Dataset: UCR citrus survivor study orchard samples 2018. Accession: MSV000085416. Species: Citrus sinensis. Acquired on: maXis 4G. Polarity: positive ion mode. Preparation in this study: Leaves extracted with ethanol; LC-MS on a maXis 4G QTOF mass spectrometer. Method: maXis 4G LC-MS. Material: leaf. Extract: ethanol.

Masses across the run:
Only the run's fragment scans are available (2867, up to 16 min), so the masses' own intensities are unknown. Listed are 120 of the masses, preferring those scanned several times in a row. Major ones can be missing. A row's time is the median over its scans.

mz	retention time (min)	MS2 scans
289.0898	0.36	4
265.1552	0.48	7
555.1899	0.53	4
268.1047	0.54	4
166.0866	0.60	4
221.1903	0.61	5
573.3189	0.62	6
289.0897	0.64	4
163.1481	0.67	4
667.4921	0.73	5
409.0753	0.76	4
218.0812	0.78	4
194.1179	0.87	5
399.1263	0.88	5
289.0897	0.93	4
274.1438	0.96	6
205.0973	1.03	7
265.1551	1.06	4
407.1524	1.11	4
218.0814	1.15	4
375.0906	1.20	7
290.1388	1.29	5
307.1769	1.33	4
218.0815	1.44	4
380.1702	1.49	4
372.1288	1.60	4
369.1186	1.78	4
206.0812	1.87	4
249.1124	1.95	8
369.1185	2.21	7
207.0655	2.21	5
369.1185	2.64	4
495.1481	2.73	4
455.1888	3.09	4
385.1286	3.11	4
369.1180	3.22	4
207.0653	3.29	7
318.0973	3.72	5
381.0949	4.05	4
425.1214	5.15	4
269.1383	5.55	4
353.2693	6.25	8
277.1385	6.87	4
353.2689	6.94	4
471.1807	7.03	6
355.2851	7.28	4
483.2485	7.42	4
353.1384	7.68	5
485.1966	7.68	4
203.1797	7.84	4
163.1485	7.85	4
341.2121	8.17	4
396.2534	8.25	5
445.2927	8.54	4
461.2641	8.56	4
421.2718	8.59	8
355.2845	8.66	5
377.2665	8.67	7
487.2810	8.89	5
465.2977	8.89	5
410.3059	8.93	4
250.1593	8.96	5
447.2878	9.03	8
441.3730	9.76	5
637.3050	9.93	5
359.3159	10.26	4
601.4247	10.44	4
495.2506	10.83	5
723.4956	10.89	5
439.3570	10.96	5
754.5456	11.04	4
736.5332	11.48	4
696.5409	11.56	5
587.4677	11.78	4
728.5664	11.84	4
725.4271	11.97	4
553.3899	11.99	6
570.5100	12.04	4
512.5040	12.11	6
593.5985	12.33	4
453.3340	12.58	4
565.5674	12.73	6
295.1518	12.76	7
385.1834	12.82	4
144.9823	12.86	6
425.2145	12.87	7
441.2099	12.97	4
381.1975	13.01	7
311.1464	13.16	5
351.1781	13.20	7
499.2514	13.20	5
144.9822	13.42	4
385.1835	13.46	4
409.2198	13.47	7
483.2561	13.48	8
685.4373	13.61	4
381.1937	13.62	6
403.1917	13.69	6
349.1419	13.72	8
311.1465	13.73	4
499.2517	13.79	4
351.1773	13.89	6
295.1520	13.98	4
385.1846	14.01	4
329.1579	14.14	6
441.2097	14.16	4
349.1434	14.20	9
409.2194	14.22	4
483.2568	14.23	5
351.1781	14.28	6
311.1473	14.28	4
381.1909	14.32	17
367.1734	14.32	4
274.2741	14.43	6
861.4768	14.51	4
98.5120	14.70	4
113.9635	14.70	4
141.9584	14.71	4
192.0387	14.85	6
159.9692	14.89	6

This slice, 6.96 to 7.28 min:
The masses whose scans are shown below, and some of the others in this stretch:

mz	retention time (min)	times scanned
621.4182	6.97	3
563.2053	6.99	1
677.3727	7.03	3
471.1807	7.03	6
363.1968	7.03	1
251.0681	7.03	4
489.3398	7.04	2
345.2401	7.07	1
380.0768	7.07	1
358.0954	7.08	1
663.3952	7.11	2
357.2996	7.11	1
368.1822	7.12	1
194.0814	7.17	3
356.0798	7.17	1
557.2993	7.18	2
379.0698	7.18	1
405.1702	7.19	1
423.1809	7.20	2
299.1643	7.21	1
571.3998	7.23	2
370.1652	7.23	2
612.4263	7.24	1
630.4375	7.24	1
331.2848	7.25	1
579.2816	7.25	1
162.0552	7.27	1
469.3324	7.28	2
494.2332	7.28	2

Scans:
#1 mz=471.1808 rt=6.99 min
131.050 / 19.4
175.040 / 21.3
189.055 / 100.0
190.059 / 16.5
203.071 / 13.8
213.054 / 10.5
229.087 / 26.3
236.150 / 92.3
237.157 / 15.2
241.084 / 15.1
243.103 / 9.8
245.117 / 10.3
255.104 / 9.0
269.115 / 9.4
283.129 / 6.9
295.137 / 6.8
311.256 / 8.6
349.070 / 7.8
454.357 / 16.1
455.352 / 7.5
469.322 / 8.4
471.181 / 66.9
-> Best ion formula, uncertain: C29H27O6+.

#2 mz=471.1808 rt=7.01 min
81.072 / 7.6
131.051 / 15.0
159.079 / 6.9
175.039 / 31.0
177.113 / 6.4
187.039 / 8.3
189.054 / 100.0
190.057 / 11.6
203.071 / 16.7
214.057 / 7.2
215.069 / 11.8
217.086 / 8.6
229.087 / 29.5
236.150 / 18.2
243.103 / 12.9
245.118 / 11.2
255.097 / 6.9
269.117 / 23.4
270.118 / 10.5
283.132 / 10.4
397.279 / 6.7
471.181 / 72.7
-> Best ion formula, uncertain: C29H27O6+. This scan alone may not settle the call.
Assigned peaks: 471.181 = C29H27O6+ (precursor) | 283.132 = C18H19O3+ | 269.117 = C17H17O3+ | 245.118 = C15H17O3+ | 229.087 = C14H13O3+ | 217.086 = C13H13O3+ | 189.054 = C11H9O3+ | 187.039 = C11H7O3+ | 175.039 = C10H7O3+

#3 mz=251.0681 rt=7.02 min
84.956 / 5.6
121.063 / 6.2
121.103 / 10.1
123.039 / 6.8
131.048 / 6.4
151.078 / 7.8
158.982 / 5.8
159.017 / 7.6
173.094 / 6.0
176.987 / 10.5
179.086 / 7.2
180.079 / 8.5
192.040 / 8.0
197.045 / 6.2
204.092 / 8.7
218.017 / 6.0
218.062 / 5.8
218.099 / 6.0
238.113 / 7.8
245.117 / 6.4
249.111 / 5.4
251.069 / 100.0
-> The ion is C14H12NaO3+. This ion alone may not settle the call.

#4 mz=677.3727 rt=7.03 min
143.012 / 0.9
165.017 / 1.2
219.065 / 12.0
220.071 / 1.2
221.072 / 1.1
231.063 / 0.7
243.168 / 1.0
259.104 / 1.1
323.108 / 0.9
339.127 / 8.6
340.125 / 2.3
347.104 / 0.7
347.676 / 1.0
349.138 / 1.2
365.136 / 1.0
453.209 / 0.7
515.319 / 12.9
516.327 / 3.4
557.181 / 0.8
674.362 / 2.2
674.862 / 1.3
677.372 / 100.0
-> Best ion formula, uncertain: C31H58NaO14+.
Assigned peaks: 677.372 = C31H58NaO14+ (precursor) | 515.319 = C25H48NaO9+ | 219.065 = C12H11O4+ | 165.017 = C8H5O4+

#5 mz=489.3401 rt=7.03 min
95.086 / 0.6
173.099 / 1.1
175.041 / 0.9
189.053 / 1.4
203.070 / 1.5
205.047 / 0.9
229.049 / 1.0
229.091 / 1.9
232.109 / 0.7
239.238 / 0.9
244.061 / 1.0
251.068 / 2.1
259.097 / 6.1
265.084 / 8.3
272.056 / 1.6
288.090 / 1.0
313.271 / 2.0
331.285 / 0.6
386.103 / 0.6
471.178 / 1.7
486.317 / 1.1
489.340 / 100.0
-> Best ion formula, uncertain: C24H50NaO8+. This ion alone may not settle the call.

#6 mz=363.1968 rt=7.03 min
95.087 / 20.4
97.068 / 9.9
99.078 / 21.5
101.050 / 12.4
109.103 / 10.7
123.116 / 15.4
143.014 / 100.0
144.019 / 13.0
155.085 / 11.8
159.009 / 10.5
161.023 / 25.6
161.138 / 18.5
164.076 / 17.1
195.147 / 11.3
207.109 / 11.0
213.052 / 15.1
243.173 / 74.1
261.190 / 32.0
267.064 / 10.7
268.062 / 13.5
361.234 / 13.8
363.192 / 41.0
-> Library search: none. No confident formula. By mass alone: 155.085 C12H11+.

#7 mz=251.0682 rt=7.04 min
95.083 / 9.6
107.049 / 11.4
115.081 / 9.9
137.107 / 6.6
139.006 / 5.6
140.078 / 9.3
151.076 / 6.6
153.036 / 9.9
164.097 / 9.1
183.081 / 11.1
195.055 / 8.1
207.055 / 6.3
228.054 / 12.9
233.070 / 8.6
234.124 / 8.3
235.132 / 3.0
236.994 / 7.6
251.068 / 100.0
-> The ion is C14H12NaO3+. This ion alone may not settle the call.

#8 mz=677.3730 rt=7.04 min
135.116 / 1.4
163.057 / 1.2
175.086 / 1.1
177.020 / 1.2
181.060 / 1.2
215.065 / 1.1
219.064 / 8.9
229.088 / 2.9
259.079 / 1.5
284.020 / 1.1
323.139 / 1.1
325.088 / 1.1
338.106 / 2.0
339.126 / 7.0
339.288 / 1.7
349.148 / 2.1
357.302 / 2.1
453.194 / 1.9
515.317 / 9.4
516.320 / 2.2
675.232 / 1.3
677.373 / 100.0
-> Best ion formula, uncertain: C31H58NaO14+. This scan alone may not settle the call.

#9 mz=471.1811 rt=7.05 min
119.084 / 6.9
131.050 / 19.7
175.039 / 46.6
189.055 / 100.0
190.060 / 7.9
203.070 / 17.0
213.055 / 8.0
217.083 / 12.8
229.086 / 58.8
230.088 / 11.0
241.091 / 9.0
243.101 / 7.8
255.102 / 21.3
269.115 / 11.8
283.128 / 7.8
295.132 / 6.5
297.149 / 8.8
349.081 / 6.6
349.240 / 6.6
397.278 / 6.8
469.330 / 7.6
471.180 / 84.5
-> Best ion formula, uncertain: C29H27O6+.
Assigned peaks: 471.180 = C29H27O6+ (precursor) | 297.149 = C19H21O3+ | 295.132 = C19H19O3+ | 255.102 = C16H15O3+ | 243.101 = C15H15O3+ | 229.086 = C14H13O3+ | 213.055 = C13H9O3+ | 203.070 = C12H11O3+ | 189.055 = C11H9O3+ | 175.039 = C10H7O3+ | 131.050 = C9H7O+

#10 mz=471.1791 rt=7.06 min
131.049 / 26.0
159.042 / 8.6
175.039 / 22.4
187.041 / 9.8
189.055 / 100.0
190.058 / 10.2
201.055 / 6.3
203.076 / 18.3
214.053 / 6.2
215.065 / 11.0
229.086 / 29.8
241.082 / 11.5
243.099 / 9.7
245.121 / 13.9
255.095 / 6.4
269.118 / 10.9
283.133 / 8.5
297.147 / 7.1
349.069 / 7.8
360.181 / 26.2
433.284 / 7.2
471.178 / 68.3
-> Best ion formula, uncertain: C29H27O6+. This scan alone may not settle the call.
Assigned peaks: 471.178 = C29H27O6+ (precursor) | 349.069 = C20H13O6+ | 297.147 = C19H21O3+ | 283.133 = C18H19O3+ | 269.118 = C17H17O3+ | 229.086 = C14H13O3+ | 201.055 = C12H9O3+ | 189.055 = C11H9O3+ | 175.039 = C10H7O3+ | 131.049 = C9H7O+

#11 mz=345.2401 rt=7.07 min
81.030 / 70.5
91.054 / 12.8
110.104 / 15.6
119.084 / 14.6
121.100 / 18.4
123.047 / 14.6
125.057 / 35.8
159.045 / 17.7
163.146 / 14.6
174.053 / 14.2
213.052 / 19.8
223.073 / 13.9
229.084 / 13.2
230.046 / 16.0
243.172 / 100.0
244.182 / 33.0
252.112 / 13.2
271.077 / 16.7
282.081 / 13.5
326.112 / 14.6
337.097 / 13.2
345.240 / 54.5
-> Best ion formula, uncertain: C20H34NaO3+.

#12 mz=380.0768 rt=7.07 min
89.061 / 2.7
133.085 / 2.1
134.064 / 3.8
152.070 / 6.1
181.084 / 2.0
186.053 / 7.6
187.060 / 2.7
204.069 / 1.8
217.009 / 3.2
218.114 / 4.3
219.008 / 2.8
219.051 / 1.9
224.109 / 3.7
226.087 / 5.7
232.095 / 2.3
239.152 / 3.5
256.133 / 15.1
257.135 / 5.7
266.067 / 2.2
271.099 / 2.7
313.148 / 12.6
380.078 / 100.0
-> The ion is C18H16ClN3NaO3+. This ion alone may not settle the call.

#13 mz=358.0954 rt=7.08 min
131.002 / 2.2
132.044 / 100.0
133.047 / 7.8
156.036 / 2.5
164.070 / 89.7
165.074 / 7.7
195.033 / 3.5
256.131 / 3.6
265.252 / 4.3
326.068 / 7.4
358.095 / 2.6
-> Likely COC(=O)Nc1ccccc1COc1ccn(-c2ccc(Cl)cc2)n1 (C18H16ClN3O3, [M+H]+).
Possible structures for C18H16ClN3O3 [M+H]+ (probability): COC(=O)Nc1ccccc1COc1ccn(-c2ccc(Cl)cc2)n1, p=0.74 | not listed, p=0.26
Assigned peaks: 358.095 = C18H17ClN3O3+ (precursor) | 326.068 = C17H13ClN3O2+ (loss of CH4O) | 164.070 = C9H10NO2+ (*Cc1ccccc1NC(=O)OC) | 132.044 = C8H6NO+

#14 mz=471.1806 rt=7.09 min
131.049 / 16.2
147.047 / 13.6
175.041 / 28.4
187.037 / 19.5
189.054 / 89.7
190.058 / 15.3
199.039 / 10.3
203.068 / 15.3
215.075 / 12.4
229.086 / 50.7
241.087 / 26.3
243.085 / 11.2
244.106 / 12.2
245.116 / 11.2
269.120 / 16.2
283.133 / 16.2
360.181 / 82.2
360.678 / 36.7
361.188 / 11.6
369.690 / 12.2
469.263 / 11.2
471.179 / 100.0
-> Best ion formula, uncertain: C29H27O6+. This scan alone may not settle the call.

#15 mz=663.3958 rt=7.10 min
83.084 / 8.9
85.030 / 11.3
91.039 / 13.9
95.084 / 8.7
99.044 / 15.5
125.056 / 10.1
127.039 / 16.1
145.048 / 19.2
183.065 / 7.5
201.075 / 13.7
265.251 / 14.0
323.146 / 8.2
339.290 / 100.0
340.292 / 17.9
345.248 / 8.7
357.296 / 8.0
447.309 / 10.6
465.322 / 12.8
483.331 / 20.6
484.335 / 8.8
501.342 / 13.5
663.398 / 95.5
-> Best ion formula, uncertain: C33H59O13+.
Assigned peaks: 663.398 = C33H59O13+ (precursor) | 501.342 = C27H49O8+ | 483.331 = C27H47O7+ | 465.322 = C27H45O6+ | 339.290 = C21H39O3+ | 265.251 = C18H33O+ | 201.075 = C9H13O5+ | 183.065 = C9H11O4+ | 127.039 = C6H7O3+ | 99.044 = C5H7O2+ | 91.039 = C3H7O3+

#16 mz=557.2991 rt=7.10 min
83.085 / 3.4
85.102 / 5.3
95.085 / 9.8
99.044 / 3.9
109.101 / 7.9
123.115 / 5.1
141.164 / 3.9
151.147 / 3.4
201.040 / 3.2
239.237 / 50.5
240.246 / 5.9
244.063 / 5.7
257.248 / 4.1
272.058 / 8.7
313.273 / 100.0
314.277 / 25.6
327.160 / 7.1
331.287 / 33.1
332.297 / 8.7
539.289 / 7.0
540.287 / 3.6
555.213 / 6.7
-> Tentatively the lipid SQMG 16:0 (C25H48O11S, [M+H]+).
Assigned peaks: 539.289 = C25H47O10S+ (loss of H2O) | 313.273 = C19H37O3+ | 257.248 = C16H33O2+ | 239.237 = C16H31O+ | 109.101 = C8H13+ | 95.085 = C7H11+ | 85.102 = C6H13+

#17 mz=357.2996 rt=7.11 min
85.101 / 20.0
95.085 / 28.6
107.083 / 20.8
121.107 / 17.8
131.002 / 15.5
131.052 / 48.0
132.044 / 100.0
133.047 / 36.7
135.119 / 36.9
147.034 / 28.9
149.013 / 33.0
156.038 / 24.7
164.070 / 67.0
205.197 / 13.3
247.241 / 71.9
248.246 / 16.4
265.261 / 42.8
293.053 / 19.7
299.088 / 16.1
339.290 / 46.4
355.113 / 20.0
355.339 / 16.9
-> Best ion formula, uncertain: C21H41O4+. Much of the strong signal is not assigned to this ion.

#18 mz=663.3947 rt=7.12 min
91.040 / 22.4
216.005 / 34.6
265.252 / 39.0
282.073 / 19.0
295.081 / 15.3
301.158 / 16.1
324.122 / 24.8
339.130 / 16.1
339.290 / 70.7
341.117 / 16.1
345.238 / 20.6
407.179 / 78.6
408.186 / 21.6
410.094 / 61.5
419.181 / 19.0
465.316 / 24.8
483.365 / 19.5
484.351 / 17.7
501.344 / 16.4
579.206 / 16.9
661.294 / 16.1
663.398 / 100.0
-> Best ion formula, uncertain: C33H59O13+. This scan alone may not settle the call.

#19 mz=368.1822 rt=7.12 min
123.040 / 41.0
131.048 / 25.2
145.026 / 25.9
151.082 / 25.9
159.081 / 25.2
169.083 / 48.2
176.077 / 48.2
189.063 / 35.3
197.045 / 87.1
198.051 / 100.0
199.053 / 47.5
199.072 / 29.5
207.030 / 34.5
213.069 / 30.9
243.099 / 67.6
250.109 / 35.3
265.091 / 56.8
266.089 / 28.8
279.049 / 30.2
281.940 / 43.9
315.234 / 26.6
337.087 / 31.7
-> Best ion formula, uncertain: C20H27NNaO4+. This scan alone may not settle the call.

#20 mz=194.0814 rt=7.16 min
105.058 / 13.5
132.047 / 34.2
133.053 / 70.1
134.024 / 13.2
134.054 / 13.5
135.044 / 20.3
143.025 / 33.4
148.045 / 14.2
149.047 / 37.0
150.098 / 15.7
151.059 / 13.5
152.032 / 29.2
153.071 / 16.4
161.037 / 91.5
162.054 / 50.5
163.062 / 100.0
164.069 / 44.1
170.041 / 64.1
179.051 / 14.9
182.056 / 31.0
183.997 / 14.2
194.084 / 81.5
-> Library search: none. No confident formula. Mass differences fit CH2O to 164.069, CH4O to 162.054.

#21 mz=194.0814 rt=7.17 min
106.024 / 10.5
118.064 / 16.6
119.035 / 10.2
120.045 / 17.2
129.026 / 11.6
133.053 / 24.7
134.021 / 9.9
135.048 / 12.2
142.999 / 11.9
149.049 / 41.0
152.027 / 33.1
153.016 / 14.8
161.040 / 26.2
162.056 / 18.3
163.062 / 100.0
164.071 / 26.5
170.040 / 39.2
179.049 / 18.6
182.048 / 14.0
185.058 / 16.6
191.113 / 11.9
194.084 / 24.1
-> The ion is C10H12NO3+.

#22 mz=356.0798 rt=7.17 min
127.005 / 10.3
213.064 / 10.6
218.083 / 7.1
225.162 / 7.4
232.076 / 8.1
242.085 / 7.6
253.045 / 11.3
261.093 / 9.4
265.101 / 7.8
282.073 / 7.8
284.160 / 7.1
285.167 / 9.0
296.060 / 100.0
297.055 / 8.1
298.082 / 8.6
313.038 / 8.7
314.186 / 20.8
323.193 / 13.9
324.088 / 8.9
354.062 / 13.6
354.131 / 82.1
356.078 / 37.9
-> Best ion formula, uncertain: C18H15ClN3O3+.

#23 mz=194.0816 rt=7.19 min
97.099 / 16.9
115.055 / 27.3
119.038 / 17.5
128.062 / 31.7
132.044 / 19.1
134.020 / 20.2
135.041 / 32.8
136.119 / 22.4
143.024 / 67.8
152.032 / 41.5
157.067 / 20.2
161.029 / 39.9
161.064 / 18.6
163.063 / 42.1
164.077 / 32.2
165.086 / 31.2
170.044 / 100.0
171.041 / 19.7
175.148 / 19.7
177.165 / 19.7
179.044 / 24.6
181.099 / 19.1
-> The ion is C10H12NO3+. This scan alone may not settle the call. Much of the strong signal is not assigned to this ion.

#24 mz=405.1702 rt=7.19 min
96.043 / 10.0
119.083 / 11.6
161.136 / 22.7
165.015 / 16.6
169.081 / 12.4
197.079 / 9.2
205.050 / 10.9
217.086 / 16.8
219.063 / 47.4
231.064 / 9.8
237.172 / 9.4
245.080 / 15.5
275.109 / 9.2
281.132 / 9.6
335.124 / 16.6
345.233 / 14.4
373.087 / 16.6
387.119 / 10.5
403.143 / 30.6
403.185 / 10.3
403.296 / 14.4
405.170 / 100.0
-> The ion is C25H25O5+. This ion alone may not settle the call.

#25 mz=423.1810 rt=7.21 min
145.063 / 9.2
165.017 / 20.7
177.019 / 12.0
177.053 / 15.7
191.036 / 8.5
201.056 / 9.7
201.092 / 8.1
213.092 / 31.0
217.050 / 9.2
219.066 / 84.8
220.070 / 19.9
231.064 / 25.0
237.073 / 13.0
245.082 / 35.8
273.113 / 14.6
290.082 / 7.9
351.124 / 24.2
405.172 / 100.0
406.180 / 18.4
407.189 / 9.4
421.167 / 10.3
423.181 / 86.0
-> The ion is C25H27O6+. This scan alone may not settle the call.

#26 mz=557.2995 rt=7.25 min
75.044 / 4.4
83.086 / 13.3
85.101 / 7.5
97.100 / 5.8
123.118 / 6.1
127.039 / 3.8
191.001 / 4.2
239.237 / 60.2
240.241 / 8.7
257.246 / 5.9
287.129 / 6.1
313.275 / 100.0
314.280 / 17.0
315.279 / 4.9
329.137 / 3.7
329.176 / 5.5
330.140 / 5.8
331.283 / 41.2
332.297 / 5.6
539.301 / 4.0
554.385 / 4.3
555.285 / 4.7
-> Tentatively the lipid SQMG 16:0 (C25H48O11S, [M+H]+).
Assigned peaks: 331.283 = C19H39O4+ | 313.275 = C19H37O3+ | 239.237 = C16H31O+ | 191.001 = C6H7O5S+ | 97.100 = C7H13+ | 85.101 = C6H13+ | 83.086 = C6H11+ | 75.044 = C3H7O2+

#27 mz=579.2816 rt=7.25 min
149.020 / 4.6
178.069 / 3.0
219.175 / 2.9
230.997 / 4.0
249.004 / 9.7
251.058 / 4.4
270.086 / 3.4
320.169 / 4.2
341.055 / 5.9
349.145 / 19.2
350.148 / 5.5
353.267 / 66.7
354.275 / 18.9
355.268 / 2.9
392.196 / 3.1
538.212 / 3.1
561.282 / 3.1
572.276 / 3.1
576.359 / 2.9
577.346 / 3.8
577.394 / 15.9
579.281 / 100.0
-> Comes out with scan 16, and together they fit one molecule, C25H48O11S, as [M+H]+ there and [M+Na]+ here. Likely the lipid SQMG 16:0 (C25H48O11S, [M+Na]+).
Assigned peaks: 579.281 = C25H48NaO11S+ (precursor) | 353.267 = C19H38NaO4+ | 349.145 = C13H26NaO9+ | 341.055 = C11H17O10S+ | 251.058 = C9H15O6S+ | 230.997 = C8H7O6S+ | 219.175 = C15H23O+

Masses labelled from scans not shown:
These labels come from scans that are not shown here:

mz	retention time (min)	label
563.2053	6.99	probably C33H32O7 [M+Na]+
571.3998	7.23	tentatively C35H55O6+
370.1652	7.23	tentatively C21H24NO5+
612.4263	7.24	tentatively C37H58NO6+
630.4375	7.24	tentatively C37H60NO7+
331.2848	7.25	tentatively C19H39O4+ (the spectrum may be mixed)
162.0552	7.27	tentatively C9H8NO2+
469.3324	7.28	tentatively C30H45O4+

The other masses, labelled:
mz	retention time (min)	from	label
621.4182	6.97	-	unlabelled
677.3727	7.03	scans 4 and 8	tentatively C31H58NaO14+
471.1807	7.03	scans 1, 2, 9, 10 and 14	tentatively C29H27O6+
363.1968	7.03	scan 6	unlabelled
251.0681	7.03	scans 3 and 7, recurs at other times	probably C14H12NaO3+ (perhaps background, or a peak's tail)
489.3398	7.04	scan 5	tentatively C24H50NaO8+
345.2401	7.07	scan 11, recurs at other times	tentatively C20H34NaO3+ (perhaps background, or a peak's tail)
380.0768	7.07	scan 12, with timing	probably [M+Na]+ of the molecule that gives 358.0954 (likely COC(=O)Nc1ccccc1COc1ccn(-c2ccc(Cl)cc2)n1)
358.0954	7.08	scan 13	likely COC(=O)Nc1ccccc1COc1ccn(-c2ccc(Cl)cc2)n1, C18H16ClN3O3 [M+H]+
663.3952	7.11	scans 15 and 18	tentatively C33H59O13+
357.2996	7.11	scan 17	tentatively C21H41O4+ (the spectrum may be mixed)
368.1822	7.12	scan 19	tentatively C20H27NNaO4+
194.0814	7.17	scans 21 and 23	probably C10H12NO3+
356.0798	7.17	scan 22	tentatively C18H15ClN3O3+
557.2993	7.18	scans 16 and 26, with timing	probably [M+H]+ of the molecule that gives 579.2816 (likely SQMG 16:0)
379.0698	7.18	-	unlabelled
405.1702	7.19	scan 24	probably C25H25O5+
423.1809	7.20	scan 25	probably C25H27O6+
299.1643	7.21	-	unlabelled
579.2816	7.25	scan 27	likely SQMG 16:0, C25H48O11S [M+Na]+
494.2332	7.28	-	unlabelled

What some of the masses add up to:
- At 7.08 min, 2 masses probably come from one molecule, likely COC(=O)Nc1ccccc1COc1ccn(-c2ccc(Cl)cc2)n1 (C18H16ClN3O3): 358.0954 [M+H]+ and 380.0768 [M+Na]+.
- At 7.25 min, 2 masses probably come from one molecule, likely SQMG 16:0 (C25H48O11S): 579.2816 [M+Na]+ and 557.2993 [M+H]+.